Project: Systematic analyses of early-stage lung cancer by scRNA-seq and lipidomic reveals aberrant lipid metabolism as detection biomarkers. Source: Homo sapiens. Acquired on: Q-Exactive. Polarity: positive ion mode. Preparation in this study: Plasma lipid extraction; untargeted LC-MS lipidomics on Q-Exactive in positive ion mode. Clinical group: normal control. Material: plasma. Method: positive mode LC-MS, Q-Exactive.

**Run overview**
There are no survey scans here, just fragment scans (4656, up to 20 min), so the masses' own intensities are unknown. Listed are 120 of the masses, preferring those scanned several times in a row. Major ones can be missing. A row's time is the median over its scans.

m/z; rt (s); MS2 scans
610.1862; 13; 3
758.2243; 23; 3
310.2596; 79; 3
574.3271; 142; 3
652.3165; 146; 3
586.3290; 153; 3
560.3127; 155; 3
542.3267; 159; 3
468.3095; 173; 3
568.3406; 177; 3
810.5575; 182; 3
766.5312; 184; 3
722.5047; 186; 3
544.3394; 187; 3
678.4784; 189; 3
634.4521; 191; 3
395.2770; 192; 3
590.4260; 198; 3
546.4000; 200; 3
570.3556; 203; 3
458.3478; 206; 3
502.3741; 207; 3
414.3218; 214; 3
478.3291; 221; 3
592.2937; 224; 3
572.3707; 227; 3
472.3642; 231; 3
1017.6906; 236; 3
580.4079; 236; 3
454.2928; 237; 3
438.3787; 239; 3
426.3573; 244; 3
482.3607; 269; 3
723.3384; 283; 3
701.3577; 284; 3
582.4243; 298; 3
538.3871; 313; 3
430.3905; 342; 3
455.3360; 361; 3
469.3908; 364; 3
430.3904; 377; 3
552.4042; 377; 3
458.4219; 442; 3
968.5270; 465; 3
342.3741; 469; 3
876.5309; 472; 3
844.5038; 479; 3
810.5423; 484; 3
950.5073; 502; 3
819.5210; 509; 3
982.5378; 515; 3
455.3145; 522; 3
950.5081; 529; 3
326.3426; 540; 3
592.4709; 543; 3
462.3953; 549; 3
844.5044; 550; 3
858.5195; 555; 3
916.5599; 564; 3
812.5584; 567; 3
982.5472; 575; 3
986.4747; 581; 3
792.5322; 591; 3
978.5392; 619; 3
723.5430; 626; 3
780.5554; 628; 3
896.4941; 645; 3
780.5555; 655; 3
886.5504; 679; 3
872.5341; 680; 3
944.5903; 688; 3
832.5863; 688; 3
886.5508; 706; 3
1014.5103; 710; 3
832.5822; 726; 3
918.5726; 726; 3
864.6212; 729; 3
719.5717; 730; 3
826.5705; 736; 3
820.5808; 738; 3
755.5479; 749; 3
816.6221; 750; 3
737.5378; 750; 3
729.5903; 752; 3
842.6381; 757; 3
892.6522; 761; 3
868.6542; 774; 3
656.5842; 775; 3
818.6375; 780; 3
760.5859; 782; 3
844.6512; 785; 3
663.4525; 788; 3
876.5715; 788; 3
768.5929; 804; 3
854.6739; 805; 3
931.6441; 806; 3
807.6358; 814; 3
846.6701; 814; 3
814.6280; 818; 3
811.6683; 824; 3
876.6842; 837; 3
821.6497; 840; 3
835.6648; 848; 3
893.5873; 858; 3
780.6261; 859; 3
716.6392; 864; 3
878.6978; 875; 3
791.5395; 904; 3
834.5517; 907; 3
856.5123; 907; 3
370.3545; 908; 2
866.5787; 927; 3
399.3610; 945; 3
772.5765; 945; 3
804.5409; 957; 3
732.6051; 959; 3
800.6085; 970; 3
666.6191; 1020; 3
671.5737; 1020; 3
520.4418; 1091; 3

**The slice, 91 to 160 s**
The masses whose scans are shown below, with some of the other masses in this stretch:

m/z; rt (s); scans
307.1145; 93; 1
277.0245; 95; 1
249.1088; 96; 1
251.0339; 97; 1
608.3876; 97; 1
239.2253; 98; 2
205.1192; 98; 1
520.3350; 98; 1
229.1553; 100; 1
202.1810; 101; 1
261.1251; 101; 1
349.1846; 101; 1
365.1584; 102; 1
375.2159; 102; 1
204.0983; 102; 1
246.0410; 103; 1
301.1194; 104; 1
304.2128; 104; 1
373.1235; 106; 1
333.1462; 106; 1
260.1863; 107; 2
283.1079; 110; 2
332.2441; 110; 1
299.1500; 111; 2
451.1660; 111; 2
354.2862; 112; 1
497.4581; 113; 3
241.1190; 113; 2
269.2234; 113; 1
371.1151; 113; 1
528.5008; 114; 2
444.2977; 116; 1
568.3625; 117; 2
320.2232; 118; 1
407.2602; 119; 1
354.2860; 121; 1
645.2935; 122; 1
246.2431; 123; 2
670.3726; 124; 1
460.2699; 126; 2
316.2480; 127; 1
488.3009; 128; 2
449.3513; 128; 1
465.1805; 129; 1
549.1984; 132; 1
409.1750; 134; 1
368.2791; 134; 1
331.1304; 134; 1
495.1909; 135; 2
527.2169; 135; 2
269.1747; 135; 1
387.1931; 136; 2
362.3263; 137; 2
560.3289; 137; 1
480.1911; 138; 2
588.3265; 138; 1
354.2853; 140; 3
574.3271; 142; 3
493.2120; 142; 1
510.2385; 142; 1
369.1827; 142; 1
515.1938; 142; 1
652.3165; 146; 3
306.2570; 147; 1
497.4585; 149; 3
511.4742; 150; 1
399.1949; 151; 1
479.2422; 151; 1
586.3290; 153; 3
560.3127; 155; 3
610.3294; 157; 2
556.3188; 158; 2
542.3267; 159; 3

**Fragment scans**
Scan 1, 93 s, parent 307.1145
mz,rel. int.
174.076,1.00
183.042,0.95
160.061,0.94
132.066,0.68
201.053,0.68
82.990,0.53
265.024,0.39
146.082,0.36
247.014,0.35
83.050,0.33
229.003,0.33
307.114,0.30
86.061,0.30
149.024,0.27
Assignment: Likely formula C11H18N2O8 ([M+H]+, ion C11H19N2O8+). Likely class: Carboxylic acids and derivatives.
Ranked candidates for C11H18N2O8 [M+H]+: CC(C(=O)O)N(CCN(CC(=O)O)CC(=O)O)CC(=O)O, p=0.35; CC(CN(CC(=O)O)CC(=O)O)N(CC(=O)O)CC(=O)O, p=0.09; O=C(O)CN(CCCN(CC(=O)O)CC(=O)O)CC(=O)O, p=0.05; not listed, p=0.51
Assigned peaks: 83.050 C5H7O+; 86.061 C4H8NO+; 132.066 C5H10NO3+; 146.082 C6H12NO3+; 149.024 C8H5O3+; 160.061 C6H10NO4+; 174.076 C7H12NO4+; 201.053 C7H9N2O5+; 307.114 C11H19N2O8+ precursor

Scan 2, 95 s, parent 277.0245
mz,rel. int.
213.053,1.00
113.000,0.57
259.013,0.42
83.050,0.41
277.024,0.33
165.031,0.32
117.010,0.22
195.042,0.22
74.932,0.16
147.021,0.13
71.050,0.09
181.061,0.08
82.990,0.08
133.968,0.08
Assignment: Ion C6H15O8P2+; neutral C6H14O8P2, RDBE 1; structure open.
Assigned peaks: 71.050 C4H7O+; 82.990 H4O3P+; 83.050 C5H7O+; 113.000 CH6O4P+; 147.021 C5H8O3P+; 165.031 C5H10O4P+; 195.042 C6H12O5P+; 259.013 C6H13O7P2+; 277.024 C6H15O8P2+ precursor

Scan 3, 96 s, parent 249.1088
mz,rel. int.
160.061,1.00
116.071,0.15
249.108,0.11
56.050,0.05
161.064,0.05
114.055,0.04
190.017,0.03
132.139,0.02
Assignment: Likely formula C9H16N2O6 ([M+H]+, ion C9H17N2O6+). Likely class: Carboxylic acids and derivatives.
Ranked candidates for C9H16N2O6 [M+H]+: 2-[2-[bis(carboxymethyl)amino]ethyl-methylamino]acetic acid, CN(CCN(CC(=O)O)CC(=O)O)CC(=O)O, p=0.12; CC(NCCNC(CC(=O)O)C(=O)O)C(=O)O (in silico), p=0.04; not listed, p=0.84
Assigned peaks: 56.050 C3H6N+; 116.071 C5H10NO2+; 160.061 C6H10NO4+; 249.108 C9H17N2O6+ precursor

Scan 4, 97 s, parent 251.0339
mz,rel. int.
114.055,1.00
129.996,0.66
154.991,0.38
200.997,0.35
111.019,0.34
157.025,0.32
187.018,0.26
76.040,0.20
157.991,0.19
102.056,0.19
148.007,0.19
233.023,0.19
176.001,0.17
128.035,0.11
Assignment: Likely formula C7H10N2O6S ([M+H]+, ion C7H11N2O6S+). Likely class: Carboxylic acids and derivatives.
Assigned peaks: 76.040 C2H6NO2+; 102.056 C4H8NO2+; 111.019 C4H3N2O2+; 114.055 C5H8NO2+; 128.035 C5H6NO3+; 129.996 C4H4NO2S+; 148.007 C4H6NO3S+; 154.991 C5H3N2O2S+; 157.025 C5H5N2O4+; 157.991 C5H4NO3S+; 176.001 C5H6NO4S+; 187.018 C6H7N2O3S+; 200.997 C6H5N2O4S+; 233.023 C7H9N2O5S+

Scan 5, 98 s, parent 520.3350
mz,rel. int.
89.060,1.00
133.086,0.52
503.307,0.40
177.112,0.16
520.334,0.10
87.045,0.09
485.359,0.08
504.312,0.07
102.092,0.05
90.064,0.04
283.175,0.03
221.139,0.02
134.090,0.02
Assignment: Composition C22H50NO12+; not identified further. Likely class: Organooxygen compounds.
Assigned peaks: 87.045 C4H7O2+; 89.060 C4H9O2+; 133.086 C6H13O3+; 177.112 C8H17O4+; 503.307 C22H47O12+; 520.334 C22H50NO12+ precursor

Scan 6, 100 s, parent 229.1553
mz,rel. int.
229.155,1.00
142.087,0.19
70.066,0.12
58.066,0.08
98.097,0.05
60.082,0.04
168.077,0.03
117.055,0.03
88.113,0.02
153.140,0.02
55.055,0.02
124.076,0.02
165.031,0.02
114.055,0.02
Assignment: Composition C11H21N2O3+; not identified further.
Ranked candidates for C11H20N2O3 [M]+: Tmap, CC(C(=O)N1CCCC1C(=O)[O-])[N+](C)(C)C, p=0.17; not listed, p=0.83
Assigned peaks: 55.055 C4H7+; 58.066 C3H8N+; 60.082 C3H10N+; 70.066 C4H8N+; 88.113 C5H14N+; 98.097 C6H12N+; 114.055 C5H8NO2+; 117.055 C5H9O3+; 124.076 C7H10NO+; 142.087 C7H12NO2+; 153.140 C9H17N2+; 229.155 C11H21N2O3+ precursor

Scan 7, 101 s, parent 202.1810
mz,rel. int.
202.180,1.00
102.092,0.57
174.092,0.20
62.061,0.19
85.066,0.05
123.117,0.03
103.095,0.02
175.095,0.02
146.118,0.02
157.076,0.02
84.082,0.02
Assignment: [M+H]+ of 4-Hydroxy-1-(2-hydroxyethyl)-2,2,6,6-tetramethylpiperidine (C11H23NO2); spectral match. CC1(C)CC(O)CC(C)(C)N1CCO.
Assigned peaks: 62.061 C2H8NO+; 84.082 C5H10N+ tetrahydropyridinium (piperidine type); 85.066 C5H9O+; 102.092 C5H12NO+; 123.117 C9H15+; 146.118 C7H16NO2+; 202.180 C11H24NO2+ precursor

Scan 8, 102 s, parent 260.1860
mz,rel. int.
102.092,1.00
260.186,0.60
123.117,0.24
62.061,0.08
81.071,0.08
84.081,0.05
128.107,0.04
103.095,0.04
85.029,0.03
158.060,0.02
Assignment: Composition C13H26NO4+; not identified further.
Assigned peaks: 62.061 C2H8NO+; 81.071 C6H9+; 84.081 C5H10N+; 102.092 C5H12NO+; 123.117 C9H15+; 128.107 C7H14NO+; 260.186 C13H26NO4+ precursor

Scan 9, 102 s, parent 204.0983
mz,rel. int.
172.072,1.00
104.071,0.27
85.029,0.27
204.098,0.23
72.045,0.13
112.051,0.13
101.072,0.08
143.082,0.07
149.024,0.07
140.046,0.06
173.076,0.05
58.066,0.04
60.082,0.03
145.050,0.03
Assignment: Composition C7H14N3O4+; not identified further. Likely class: Carboxylic acids and derivatives.
Assigned peaks: 58.066 C3H8N+; 72.045 C3H6NO+; 85.029 C4H5O2+; 101.072 C4H9N2O+; 104.071 C4H10NO2+; 112.051 C4H6N3O+; 140.046 C5H6N3O2+; 143.082 C6H11N2O2+; 172.072 C6H10N3O3+; 204.098 C7H14N3O4+ precursor

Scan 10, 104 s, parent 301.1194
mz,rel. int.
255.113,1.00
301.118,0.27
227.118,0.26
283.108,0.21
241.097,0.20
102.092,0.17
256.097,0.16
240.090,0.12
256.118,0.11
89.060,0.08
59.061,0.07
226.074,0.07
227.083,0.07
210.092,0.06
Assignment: Composition C16H17N2O4+; not identified further.
Assigned peaks: 59.061 C2H7N2+; 210.092 C14H12NO+; 227.083 C13H11N2O2+; 227.118 C14H15N2O+; 241.097 C14H13N2O2+; 255.113 C15H15N2O2+; 256.097 C15H14NO3+; 283.108 C16H15N2O3+; 301.118 C16H17N2O4+ precursor

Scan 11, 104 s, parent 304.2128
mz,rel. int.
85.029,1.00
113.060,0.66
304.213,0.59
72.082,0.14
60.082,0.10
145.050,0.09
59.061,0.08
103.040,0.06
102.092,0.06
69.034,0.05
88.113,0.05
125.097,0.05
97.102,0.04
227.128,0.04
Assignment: Level 3: CAR 8:0;O | C15H29NO5 | [M+H]+.
Assigned peaks: 60.082 C3H10N+; 69.034 C4H5O+; 72.082 C4H10N+; 85.029 C4H5O2+; 88.113 C5H14N+; 97.102 C7H13+; 102.092 C5H12NO+; 103.040 C4H7O3+; 113.060 C6H9O2+; 125.097 C8H13O+; 145.050 C6H9O4+; 227.128 C12H19O4+; 304.213 C15H30NO5+ precursor

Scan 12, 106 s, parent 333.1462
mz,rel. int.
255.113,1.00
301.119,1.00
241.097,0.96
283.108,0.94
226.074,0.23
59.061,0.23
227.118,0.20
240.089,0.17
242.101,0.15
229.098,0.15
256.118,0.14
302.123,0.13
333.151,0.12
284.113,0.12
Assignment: Likely formula C17H20N2O5 ([M+H]+, ion C17H21N2O5+).
Assigned peaks: 59.061 C2H7N2+; 226.074 C10H12NO5+; 227.118 C14H15N2O+; 229.098 C13H13N2O2+; 240.089 C11H14NO5+; 241.097 C14H13N2O2+; 255.113 C15H15N2O2+; 283.108 C16H15N2O3+; 301.119 C16H17N2O4+

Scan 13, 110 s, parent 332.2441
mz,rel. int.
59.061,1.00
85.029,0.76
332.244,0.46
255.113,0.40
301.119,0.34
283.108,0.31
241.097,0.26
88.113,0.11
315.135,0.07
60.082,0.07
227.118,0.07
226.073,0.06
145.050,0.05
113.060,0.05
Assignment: Lipid: CAR 10:0;O (C17H33NO5, [M+H]+).
Assigned peaks: 60.082 C3H10N+; 85.029 C4H5O2+; 88.113 C5H14N+; 113.060 C6H9O2+; 145.050 C6H9O4+; 332.244 C17H34NO5+ precursor

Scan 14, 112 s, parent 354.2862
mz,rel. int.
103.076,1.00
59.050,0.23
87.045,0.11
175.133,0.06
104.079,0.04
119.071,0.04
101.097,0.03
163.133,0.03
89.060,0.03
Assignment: Likely formula C17H36O6 ([M+NH4]+, ion C17H40NO6+). Likely class: Organooxygen compounds.
Ranked candidates for C17H36O6 [M+NH4]+: CCCCOCCOCCOCOCCOCCOCCCC, p=0.42; not listed, p=0.58
Assigned peaks: 59.050 C3H7O+; 87.045 C4H7O2+; 103.076 C5H11O2+; 175.133 C9H19O3+

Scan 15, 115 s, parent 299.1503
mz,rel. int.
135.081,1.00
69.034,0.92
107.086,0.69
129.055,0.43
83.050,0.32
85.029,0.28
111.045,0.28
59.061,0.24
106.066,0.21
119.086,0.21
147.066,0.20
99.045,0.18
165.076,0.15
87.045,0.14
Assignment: Likely formula C15H22O6 ([M+H]+, ion C15H23O6+).
Ranked candidates for C15H22O6 [M+H]+: Cc1ccc(C2OCC(O)C(C(O)C(O)CO)O2)cc1C, p=0.14; Cc1ccc(C2OC(CO)C(O)C(C(O)CO)O2)cc1C, p=0.11; Cc1ccc(C2OCC(O)C(C(O)C(O)CO)O2)c(C)c1, p=0.05; not listed, p=0.70
Assigned peaks: 69.034 C4H5O+; 83.050 C5H7O+; 85.029 C4H5O2+; 87.045 C4H7O2+; 99.045 C5H7O2+; 107.086 C8H11+; 111.045 C6H7O2+; 119.086 C9H11+; 129.055 C6H9O3+; 135.081 C9H11O+; 147.066 C6H11O4+; 165.076 C6H13O5+

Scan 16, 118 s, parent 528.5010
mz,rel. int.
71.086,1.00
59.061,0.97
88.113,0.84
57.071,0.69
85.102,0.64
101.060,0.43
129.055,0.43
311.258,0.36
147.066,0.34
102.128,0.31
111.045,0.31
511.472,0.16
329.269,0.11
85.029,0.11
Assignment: Composition C32H66NO4+; not identified further. Likely class: Fatty Acyls.
Assigned peaks: 57.071 C4H9+; 71.086 C5H11+; 85.029 C4H5O2+; 85.102 C6H13+; 101.060 C5H9O2+; 111.045 C6H7O2+; 129.055 C6H9O3+; 147.066 C6H11O4+; 329.269 C19H37O4+; 511.472 C32H63O4+

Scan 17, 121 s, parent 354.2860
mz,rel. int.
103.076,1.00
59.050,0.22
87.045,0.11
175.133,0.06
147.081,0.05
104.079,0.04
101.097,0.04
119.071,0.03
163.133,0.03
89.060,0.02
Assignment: Likely formula C17H36O6 ([M+NH4]+, ion C17H40NO6+). Likely class: Organooxygen compounds.
Ranked candidates for C17H36O6 [M+NH4]+: CCCCOCCOCCOCOCCOCCOCCCC, p=0.42; not listed, p=0.58
Assigned peaks: 59.050 C3H7O+; 87.045 C4H7O2+; 103.076 C5H11O2+; 147.081 C10H11O+; 175.133 C9H19O3+

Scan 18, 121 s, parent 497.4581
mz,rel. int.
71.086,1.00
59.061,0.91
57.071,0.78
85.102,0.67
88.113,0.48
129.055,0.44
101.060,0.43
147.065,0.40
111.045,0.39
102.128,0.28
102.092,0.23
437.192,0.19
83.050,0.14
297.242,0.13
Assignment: Composition C31H61O4+; not identified further. Likely class: Fatty Acyls.
Assigned peaks: 57.071 C4H9+; 71.086 C5H11+; 83.050 C5H7O+; 85.102 C6H13+; 101.060 C5H9O2+; 111.045 C6H7O2+; 129.055 C6H9O3+; 147.065 C6H11O4+; 297.242 C18H33O3+

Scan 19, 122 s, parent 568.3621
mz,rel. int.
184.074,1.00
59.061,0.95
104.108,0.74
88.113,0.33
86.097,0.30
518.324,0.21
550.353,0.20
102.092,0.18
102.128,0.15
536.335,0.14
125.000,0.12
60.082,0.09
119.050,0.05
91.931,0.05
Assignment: Likely formula C27H54NO9P ([M+H]+, ion C27H55NO9P+). Likely class: Glycerophospholipids.
Ranked candidates for C27H54NO9P [M+H]+: COC(=O)CCCCCCCCCCCCCCCCC(=O)OCC(O)COP(=O)([O-])OCC[N+](C)(C)C (in silico), p=0.14; not listed, p=0.86
Assigned peaks: 60.082 C3H10N+; 86.097 C5H12N+; 88.113 C5H14N+; 102.092 C5H12NO+; 102.128 C6H16N+; 104.108 C5H14NO+; 119.050 C8H7O+; 125.000 C2H6O4P+; 184.074 C5H15NO4P+; 518.324 C26H49NO7P+; 536.335 C26H51NO8P+; 550.353 C27H53NO8P+

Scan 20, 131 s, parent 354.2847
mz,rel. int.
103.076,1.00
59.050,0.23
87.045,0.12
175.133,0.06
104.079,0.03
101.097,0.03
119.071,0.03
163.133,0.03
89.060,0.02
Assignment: Likely formula C17H36O6 ([M+NH4]+, ion C17H40NO6+). Likely class: Organooxygen compounds.
Ranked candidates for C17H36O6 [M+NH4]+: CCCCOCCOCCOCOCCOCCOCCCC, p=0.42; not listed, p=0.58
Assigned peaks: 59.050 C3H7O+; 87.045 C4H7O2+; 103.076 C5H11O2+; 175.133 C9H19O3+

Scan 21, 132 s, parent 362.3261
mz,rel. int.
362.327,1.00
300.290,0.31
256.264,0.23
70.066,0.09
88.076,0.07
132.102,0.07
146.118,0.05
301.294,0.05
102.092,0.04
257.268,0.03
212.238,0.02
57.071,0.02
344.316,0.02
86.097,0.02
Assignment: Composition C20H44NO4+; not identified further. Likely class: Organonitrogen compounds.
Assigned peaks: 57.071 C4H9+; 70.066 C4H8N+; 86.097 C5H12N+; 88.076 C4H10NO+; 102.092 C5H12NO+; 132.102 C6H14NO2+; 146.118 C7H16NO2+; 212.238 C14H30N+; 256.264 C16H34NO+; 300.290 C18H38NO2+; 344.316 C20H42NO3+; 362.327 C20H44NO4+ precursor

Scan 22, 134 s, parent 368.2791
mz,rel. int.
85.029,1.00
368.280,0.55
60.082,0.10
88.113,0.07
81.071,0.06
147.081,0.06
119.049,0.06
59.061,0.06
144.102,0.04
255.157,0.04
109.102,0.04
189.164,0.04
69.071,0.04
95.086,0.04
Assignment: Composition C21H38NO4+; not identified further. Likely class: Fatty Acyls.
Assigned peaks: 60.082 C3H10N+; 81.071 C6H9+; 85.029 C4H5O2+; 88.113 C5H14N+; 119.049 C8H7O+; 144.102 C7H14NO2+; 147.081 C10H11O+; 368.280 C21H38NO4+ precursor

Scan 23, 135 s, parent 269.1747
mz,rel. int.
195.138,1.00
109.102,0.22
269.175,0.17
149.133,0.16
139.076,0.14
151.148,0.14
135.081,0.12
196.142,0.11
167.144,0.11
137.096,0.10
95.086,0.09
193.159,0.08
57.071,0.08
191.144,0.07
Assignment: Likely formula C15H24O4 ([M+H]+, ion C15H25O4+).
Assigned peaks: 57.071 C4H9+; 95.086 C7H11+; 109.102 C8H13+; 135.081 C9H11O+; 137.096 C9H13O+; 139.076 C8H11O2+; 149.133 C11H17+; 151.148 C11H19+; 167.144 C11H19O+; 191.144 C13H19O+; 193.159 C13H21O+; 195.138 C12H19O2+; 269.175 C15H25O4+ precursor

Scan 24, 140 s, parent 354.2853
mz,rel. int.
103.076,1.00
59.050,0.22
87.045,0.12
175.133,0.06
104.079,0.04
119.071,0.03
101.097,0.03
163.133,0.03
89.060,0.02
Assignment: Likely formula C17H36O6 ([M+NH4]+, ion C17H40NO6+). Likely class: Organooxygen compounds.
Ranked candidates for C17H36O6 [M+NH4]+: CCCCOCCOCCOCOCCOCCOCCCC, p=0.42; not listed, p=0.58
Assigned peaks: 59.050 C3H7O+; 87.045 C4H7O2+; 103.076 C5H11O2+; 175.133 C9H19O3+

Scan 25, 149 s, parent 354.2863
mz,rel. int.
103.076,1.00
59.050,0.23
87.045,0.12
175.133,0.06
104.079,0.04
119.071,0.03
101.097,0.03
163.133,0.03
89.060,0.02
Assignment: Likely formula C17H36O6 ([M+NH4]+, ion C17H40NO6+). Likely class: Organooxygen compounds.
Ranked candidates for C17H36O6 [M+NH4]+: CCCCOCCOCCOCOCCOCCOCCCC, p=0.42; not listed, p=0.58
Assigned peaks: 59.050 C3H7O+; 87.045 C4H7O2+; 103.076 C5H11O2+; 175.133 C9H19O3+

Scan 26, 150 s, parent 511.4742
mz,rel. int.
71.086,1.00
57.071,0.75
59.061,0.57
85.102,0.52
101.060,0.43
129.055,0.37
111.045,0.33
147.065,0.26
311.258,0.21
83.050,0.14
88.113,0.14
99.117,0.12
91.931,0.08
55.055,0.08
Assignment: Composition C32H63O4+; not identified further. Likely class: Fatty Acyls.
Assigned peaks: 55.055 C4H7+; 57.071 C4H9+; 71.086 C5H11+; 83.050 C5H7O+; 85.102 C6H13+; 99.117 C7H15+; 101.060 C5H9O2+; 111.045 C6H7O2+; 129.055 C6H9O3+; 147.065 C6H11O4+; 311.258 C19H35O3+

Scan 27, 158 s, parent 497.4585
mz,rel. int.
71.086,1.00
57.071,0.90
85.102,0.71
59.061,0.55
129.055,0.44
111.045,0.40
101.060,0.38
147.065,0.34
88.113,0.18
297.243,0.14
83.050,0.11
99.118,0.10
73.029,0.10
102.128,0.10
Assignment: Composition C31H61O4+; not identified further. Likely class: Fatty Acyls.
Assigned peaks: 57.071 C4H9+; 71.086 C5H11+; 73.029 C3H5O2+; 83.050 C5H7O+; 85.102 C6H13+; 99.118 C7H15+; 101.060 C5H9O2+; 111.045 C6H7O2+; 129.055 C6H9O3+; 147.065 C6H11O4+; 297.243 C18H33O3+

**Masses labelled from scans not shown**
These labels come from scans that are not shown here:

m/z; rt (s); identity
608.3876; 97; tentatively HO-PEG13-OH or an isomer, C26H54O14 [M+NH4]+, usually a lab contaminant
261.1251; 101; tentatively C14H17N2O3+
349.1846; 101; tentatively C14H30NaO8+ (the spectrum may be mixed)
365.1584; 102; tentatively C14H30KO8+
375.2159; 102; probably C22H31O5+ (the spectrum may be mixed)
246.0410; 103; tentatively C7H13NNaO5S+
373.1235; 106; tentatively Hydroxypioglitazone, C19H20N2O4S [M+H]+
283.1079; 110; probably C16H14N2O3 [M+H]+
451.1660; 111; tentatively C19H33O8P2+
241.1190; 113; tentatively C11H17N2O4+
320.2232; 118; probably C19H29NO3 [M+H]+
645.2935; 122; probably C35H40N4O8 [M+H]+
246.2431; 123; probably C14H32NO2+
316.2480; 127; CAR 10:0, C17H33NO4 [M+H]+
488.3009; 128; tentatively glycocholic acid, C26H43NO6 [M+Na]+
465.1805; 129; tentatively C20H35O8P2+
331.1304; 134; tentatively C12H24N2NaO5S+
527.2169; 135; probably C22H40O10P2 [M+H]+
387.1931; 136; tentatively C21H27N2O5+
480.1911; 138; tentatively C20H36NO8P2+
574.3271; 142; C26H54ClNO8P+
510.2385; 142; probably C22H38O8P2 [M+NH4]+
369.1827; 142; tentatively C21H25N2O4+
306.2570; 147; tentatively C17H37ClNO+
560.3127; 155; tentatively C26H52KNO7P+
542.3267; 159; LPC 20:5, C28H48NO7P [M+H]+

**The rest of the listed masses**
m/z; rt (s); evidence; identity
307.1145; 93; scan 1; probably C11H18N2O8 [M+H]+
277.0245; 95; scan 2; C6H15O8P2+
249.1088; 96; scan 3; probably C9H16N2O6 [M+H]+
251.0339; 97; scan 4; probably C7H10N2O6S [M+H]+
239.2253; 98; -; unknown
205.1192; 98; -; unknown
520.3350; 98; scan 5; C22H50NO12+
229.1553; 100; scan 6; C11H21N2O3+
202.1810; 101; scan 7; putatively 4-Hydroxy-1-(2-hydroxyethyl)-2,2,6,6-tetramethylpiperidine, C11H23NO2 [M+H]+, usually a lab contaminant
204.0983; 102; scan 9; C7H14N3O4+
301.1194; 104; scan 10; C16H17N2O4+
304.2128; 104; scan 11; CAR 8:0;O, C15H29NO5 [M+H]+
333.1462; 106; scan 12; probably C17H20N2O5 [M+H]+
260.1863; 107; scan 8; C13H26NO4+
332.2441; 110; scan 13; CAR 10:0;O, C17H33NO5 [M+H]+
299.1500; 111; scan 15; probably C15H22O6 [M+H]+
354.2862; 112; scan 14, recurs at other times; probably C17H36O6 [M+NH4]+ (perhaps background, or a peak's tail)
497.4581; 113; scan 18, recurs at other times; C31H61O4+ (perhaps background, or a peak's tail)
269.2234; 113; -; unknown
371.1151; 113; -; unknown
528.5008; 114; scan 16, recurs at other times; C32H66NO4+ (perhaps background, or a peak's tail)
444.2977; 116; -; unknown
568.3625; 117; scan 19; probably C27H54NO9P [M+H]+
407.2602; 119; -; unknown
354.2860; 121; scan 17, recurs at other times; probably C17H36O6 [M+NH4]+ (perhaps background, or a peak's tail)
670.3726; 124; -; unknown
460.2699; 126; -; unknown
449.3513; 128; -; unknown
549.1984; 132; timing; probably [M+Na]+ of the molecule that gives 527.2169 (C22H40O10P2)
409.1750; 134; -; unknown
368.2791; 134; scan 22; C21H38NO4+
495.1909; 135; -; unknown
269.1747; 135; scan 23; probably C15H24O4 [M+H]+
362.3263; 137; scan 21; C20H44NO4+
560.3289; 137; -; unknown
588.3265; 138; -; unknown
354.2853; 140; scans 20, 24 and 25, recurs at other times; probably C17H36O6 [M+NH4]+ (perhaps background, or a peak's tail)
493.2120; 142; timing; probably [M+H]+ of the molecule that gives 510.2385 (C22H38O8P2)
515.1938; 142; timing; probably [M+Na]+ of the molecule that gives 510.2385 (C22H38O8P2)
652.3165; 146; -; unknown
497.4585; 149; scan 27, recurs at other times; C31H61O4+ (perhaps background, or a peak's tail)
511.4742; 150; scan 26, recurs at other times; C32H63O4+ (perhaps background, or a peak's tail)
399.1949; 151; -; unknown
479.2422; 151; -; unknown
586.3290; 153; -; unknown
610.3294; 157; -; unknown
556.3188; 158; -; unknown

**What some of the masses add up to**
- At 135 s, 2 masses probably come from one molecule, C22H40O10P2: 527.2169 [M+H]+ and 549.1984 [M+Na]+.
- At 142 s, 3 masses probably come from one molecule, C22H38O8P2: 510.2385 [M+NH4]+, 493.2120 [M+H]+ and 515.1938 [M+Na]+.